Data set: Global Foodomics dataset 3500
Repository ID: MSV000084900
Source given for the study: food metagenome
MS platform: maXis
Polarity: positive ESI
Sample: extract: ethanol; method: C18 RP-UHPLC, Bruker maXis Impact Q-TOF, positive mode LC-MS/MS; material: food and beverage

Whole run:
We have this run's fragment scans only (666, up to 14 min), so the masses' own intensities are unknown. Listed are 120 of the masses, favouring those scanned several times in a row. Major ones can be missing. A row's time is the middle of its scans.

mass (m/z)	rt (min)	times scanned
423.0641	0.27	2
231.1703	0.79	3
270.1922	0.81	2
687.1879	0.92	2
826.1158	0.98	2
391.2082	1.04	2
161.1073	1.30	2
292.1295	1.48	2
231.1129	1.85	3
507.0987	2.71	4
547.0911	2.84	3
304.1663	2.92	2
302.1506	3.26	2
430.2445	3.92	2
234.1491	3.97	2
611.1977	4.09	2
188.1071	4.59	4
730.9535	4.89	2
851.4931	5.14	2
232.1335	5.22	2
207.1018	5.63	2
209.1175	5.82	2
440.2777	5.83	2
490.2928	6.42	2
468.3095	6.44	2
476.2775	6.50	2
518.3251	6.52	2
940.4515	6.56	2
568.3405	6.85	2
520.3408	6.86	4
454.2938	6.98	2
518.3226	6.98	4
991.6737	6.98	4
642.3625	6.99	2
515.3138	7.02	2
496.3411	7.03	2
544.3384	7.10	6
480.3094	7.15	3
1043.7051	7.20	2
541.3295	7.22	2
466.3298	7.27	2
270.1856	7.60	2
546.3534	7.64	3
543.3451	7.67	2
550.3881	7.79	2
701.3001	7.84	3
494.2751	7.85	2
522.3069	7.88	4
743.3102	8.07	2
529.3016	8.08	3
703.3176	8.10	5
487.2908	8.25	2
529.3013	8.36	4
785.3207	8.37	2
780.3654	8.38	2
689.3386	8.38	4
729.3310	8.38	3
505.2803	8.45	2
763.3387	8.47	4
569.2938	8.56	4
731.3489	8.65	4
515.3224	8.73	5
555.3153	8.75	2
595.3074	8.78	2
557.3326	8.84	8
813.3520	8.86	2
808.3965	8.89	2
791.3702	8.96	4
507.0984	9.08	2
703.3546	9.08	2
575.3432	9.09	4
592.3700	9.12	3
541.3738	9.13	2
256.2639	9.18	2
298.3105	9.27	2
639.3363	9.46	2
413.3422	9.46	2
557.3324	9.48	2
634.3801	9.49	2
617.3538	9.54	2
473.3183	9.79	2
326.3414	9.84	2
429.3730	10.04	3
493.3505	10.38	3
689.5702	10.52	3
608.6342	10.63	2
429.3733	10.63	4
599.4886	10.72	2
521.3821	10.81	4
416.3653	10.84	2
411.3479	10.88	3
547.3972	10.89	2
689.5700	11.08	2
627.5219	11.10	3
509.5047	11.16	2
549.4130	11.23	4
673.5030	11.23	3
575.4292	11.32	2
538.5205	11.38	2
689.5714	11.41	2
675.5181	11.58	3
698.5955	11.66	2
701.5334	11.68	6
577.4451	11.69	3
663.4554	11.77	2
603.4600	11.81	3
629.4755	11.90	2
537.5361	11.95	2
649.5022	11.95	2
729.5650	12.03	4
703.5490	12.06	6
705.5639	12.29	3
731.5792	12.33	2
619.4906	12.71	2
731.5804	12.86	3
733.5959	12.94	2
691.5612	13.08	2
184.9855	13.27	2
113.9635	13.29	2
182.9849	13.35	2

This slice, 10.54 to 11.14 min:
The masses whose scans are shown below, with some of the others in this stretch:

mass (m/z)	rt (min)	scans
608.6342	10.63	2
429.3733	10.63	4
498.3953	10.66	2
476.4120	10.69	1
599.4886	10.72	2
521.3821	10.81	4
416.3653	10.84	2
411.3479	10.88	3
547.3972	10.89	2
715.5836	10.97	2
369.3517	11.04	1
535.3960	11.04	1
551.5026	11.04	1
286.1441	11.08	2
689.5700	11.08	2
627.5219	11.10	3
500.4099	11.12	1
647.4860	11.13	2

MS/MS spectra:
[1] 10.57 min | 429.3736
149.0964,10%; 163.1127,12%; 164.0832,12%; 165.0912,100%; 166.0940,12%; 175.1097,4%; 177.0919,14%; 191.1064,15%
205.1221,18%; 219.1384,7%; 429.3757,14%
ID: Ion C29H49O2+, likely [M+H]+ of C29H48O2; structure open. Confidence 0.74. Class: Prenol lipids.
Peak assignments:
  149.0964: C10H13O+
  163.1127: C11H15O+
  164.0832: C10H12O2+•
  165.0912: C10H13O2+
  177.0919: C11H13O2+
  191.1064: C12H15O2+
  205.1221: C13H17O2+
  219.1384: C14H19O2+
  429.3757: precursor

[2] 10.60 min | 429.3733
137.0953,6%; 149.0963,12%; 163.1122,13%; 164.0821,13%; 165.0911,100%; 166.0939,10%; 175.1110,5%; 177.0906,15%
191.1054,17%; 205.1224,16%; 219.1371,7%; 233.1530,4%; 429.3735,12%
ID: Ion C29H49O2+, likely [M+H]+ of C29H48O2; structure open. Confidence 0.74. Class: Prenol lipids.
Peak assignments:
  137.0953: C9H13O+
  149.0963: C10H13O+
  163.1122: C11H15O+
  165.0911: C10H13O2+
  175.1110: C12H15O+
  177.0906: C11H13O2+
  205.1224: C13H17O2+
  219.1371: C14H19O2+
  233.1530: C15H21O2+
  429.3735: precursor

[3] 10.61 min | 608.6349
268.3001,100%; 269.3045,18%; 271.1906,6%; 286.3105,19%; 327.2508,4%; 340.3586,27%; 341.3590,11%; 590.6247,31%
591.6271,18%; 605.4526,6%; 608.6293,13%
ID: Ion C40H82NO2+, likely [M+H]+ of C40H81NO2; structure open. This scan alone may not settle the call. Confidence 0.91.
Peak assignments:
  268.3001: C18H38N+
  286.3105: C18H40NO+
  340.3586: C22H46NO+
  590.6247: C40H80NO+
  608.6293: precursor
Chance of each structure for C40H81NO2 [M+H]+:
  0.20 N-[(2S,3R)-3-hydroxyoctadecan-2-yl]docosanamide, CCCCCCCCCCCCCCCCCCCCCC(=O)NC(C)C(O)CCCCCCCCCCCCCCC
  0.03 CCCCCCCCCCCCCCCCCCCCCC(=O)NC(CO)CCCCCCCCCCCCCCCC (in silico)
  0.77 none of these

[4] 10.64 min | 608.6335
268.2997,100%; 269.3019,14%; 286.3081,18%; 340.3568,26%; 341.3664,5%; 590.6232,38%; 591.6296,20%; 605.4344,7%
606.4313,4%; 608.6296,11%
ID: Ion C40H82NO2+, likely [M+H]+ of C40H81NO2; structure open. Confidence 0.96.
Peak assignments:
  268.2997: C18H38N+
  340.3568: C22H46NO+
  590.6232: C40H80NO+
  608.6296: precursor
Chance of each structure for C40H81NO2 [M+H]+:
  0.22 N-[(2S,3R)-3-hydroxyoctadecan-2-yl]docosanamide, CCCCCCCCCCCCCCCCCCCCCC(=O)NC(C)C(O)CCCCCCCCCCCCCCC
  0.03 CCCCCCCCCCCCCCCCCCCCCC(=O)NC(CO)CCCCCCCCCCCCCCCC (in silico)
  0.75 none of these

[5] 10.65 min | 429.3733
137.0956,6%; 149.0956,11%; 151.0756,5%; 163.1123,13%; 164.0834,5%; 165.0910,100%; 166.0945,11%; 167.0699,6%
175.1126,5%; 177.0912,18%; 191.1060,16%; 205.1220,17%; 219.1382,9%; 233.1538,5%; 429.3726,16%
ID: Ion C29H49O2+, likely [M+H]+ of C29H48O2; structure open. Confidence 0.73. Class: Prenol lipids.
Peak assignments:
  137.0956: C9H13O+
  149.0956: C10H13O+
  151.0756: C9H11O2+
  163.1123: C11H15O+
  165.0910: C10H13O2+
  175.1126: C12H15O+
  177.0912: C11H13O2+
  191.1060: C12H15O2+
  205.1220: C13H17O2+
  219.1382: C14H19O2+
  233.1538: C15H21O2+
  429.3726: precursor

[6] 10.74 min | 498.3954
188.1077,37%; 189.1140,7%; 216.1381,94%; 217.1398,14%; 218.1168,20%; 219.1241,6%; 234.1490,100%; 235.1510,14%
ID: Tentative composition C32H52NO3+. Confidence 0.59.
Peak assignments:
  188.1077: C12H14NO+
  216.1381: C14H18NO+
  218.1168: C13H16NO2+
  234.1490: C14H20NO2+

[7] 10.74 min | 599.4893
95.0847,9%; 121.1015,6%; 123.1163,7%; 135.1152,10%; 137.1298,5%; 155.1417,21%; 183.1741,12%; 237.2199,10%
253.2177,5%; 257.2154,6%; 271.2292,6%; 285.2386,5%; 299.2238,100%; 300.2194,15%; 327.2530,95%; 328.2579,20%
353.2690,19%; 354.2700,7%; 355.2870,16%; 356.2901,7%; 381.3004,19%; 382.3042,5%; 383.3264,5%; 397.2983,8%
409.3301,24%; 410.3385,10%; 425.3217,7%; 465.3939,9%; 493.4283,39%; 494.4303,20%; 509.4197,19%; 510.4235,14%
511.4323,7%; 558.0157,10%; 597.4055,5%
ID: The ion is C35H67O7+. This scan alone may not settle the call.

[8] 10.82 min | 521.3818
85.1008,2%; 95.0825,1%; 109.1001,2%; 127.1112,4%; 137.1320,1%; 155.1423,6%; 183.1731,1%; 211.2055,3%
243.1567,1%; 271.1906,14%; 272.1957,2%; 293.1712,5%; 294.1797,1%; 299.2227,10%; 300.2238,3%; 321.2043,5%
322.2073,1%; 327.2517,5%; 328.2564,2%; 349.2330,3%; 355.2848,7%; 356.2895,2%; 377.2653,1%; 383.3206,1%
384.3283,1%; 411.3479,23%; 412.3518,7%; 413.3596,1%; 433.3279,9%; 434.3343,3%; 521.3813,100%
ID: Ion C29H54NaO6+, likely [M+Na]+ of C29H54O6; structure open. Confidence 0.99. Class: Glycerolipids.
Peak assignments:
  85.1008: C6H13+
  127.1112: C8H15O+
  137.1320: C10H17+
  155.1423: C10H19O+
  211.2055: C14H27O+
  243.1567: C11H24NaO4+
  271.1906: C15H27O4+
  299.2227: C17H31O4+
  321.2043: C17H30NaO4+
  327.2517: C17H36NaO4+
  355.2848: C21H39O4+
  377.2653: C21H38NaO4+
  411.3479: C25H47O4+
  433.3279: C25H46NaO4+
  521.3813: precursor

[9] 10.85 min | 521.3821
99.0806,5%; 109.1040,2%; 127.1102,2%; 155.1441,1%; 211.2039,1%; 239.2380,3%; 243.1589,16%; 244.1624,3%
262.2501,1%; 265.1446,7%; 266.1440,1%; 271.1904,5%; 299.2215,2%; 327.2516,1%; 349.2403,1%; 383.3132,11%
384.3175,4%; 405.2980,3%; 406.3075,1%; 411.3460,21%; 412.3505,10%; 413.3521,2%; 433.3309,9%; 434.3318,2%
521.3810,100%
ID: Tentative composition C29H54NaO6+.
Peak assignments:
  99.0806: C6H11O+
  155.1441: C10H19O+
  239.2380: C16H31O+
  243.1589: C13H23O4+
  265.1446: C15H21O4+
  271.1904: C15H27O4+
  299.2215: C17H31O4+
  327.2516: C17H36NaO4+
  383.3132: C21H44NaO4+
  405.2980: C23H42NaO4+
  521.3810: precursor

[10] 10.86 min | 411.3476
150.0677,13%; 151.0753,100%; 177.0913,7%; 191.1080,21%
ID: The ion is C25H47O4+. Possibly formed in the source. Confidence 0.91.
Peak assignments:
  150.0677: C9H10O2+•
  151.0753: C9H11O2+
  177.0913: C11H13O2+

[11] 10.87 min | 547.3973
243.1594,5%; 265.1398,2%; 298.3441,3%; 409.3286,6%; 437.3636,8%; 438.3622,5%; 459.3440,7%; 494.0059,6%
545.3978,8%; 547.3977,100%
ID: Tentative composition C31H56NaO6+.
Peak assignments:
  243.1594: C13H23O4+
  409.3286: C23H46NaO4+
  437.3636: C27H49O4+
  459.3440: C27H48NaO4+
  547.3977: precursor

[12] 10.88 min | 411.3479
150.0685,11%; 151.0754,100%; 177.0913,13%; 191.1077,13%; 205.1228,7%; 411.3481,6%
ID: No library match. Tentative formulas, best first: C25H47O4+, score 0.75. The first would be C25H46O4 as [M+H]+. Assuming C25H47O4+: fragment formulas: 205.1228 C13H17O2+, 191.1077 C12H15O2+, 177.0913 C11H13O2+, 151.0754 C9H11O2+.

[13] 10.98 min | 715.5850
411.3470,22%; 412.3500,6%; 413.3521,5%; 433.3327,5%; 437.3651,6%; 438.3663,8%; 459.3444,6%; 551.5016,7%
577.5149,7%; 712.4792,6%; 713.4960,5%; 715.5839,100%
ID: Tentative composition C43H80NaO6+. Confidence 0.61.
Peak assignments:
  411.3470: C25H47O4+
  433.3327: C27H45O4+
  459.3444: C27H48NaO4+
  577.5149: C35H70NaO4+
  715.5839: precursor

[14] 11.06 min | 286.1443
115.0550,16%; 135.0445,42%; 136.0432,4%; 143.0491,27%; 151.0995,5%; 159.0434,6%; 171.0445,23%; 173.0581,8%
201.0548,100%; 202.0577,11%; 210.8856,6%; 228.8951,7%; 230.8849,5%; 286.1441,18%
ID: The ion is C17H20NO3+. Confidence 1.00. Class: Benzodioxoles.
Peak assignments:
  115.0550: C9H7+
  135.0445: C8H7O2+
  143.0491: C10H7O+
  159.0434: C10H7O2+
  171.0445: C11H7O2+
  201.0548: C12H9O3+
  286.1441: precursor

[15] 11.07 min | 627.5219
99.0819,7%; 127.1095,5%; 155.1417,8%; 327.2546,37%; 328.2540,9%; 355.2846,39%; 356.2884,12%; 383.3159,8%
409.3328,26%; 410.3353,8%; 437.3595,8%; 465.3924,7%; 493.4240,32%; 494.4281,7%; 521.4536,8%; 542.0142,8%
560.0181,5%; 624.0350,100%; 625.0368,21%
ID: Tentative composition C37H71O7+. This scan alone may not settle the call. Confidence 0.68.
Peak assignments:
  327.2546: C19H35O4+
  355.2846: C21H39O4+
  383.3159: C23H43O4+
  409.3328: C25H45O4+
  465.3924: C29H53O4+
  493.4240: C31H57O4+

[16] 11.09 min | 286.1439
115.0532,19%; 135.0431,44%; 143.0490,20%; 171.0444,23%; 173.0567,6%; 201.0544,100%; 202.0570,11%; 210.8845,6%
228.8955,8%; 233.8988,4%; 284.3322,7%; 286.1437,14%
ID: The ion is C17H20NO3+. Confidence 0.96. Class: Benzodioxoles. This scan alone may not settle the call.
Peak assignments:
  143.0490: C10H7O+
  171.0444: C11H7O2+
  201.0544: C12H9O3+
  286.1437: precursor

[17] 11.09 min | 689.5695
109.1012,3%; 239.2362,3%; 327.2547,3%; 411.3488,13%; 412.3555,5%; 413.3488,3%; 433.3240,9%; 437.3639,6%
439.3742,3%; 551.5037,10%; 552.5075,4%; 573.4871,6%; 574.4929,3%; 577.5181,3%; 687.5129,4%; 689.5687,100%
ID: Ion C41H78NaO6+, likely [M+Na]+ of C41H78O6; structure open. Confidence 0.93. Class: Glycerolipids.
Peak assignments:
  109.1012: C8H13+
  239.2362: C16H31O+
  327.2547: C19H35O4+
  411.3488: C25H47O4+
  437.3639: C27H49O4+
  439.3742: C25H52NaO4+
  573.4871: C35H66NaO4+
  689.5687: precursor

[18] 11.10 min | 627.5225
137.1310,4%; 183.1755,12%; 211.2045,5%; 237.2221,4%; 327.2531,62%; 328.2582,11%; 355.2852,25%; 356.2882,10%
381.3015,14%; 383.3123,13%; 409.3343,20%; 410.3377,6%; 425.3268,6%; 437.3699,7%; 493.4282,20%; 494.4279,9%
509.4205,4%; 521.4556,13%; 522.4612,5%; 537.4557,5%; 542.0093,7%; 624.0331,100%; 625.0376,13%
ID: Tentative composition C37H71O7+. This scan alone may not settle the call.

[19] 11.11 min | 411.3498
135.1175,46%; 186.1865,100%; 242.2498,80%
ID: The ion is C25H47O4+. Possibly formed in the source.

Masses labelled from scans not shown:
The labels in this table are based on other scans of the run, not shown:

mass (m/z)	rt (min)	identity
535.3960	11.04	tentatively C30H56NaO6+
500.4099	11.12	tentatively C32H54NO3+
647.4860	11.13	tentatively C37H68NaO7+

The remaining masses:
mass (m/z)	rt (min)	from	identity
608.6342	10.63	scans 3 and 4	probably C40H81NO2 [M+H]+
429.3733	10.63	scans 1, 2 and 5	probably C29H48O2 [M+H]+
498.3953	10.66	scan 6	tentatively C32H52NO3+
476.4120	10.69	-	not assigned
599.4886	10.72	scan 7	probably C35H67O7+
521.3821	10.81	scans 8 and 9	probably C29H54O6 [M+Na]+
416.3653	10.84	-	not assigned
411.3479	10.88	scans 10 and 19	probably C25H47O4+
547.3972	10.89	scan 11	tentatively C31H56NaO6+
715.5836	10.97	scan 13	tentatively C43H80NaO6+
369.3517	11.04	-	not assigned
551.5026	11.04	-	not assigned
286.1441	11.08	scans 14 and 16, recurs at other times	C17H20NO3+ (perhaps background, or a peak's tail)
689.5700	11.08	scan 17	probably C41H78O6 [M+Na]+
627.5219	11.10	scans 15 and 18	tentatively C37H71O7+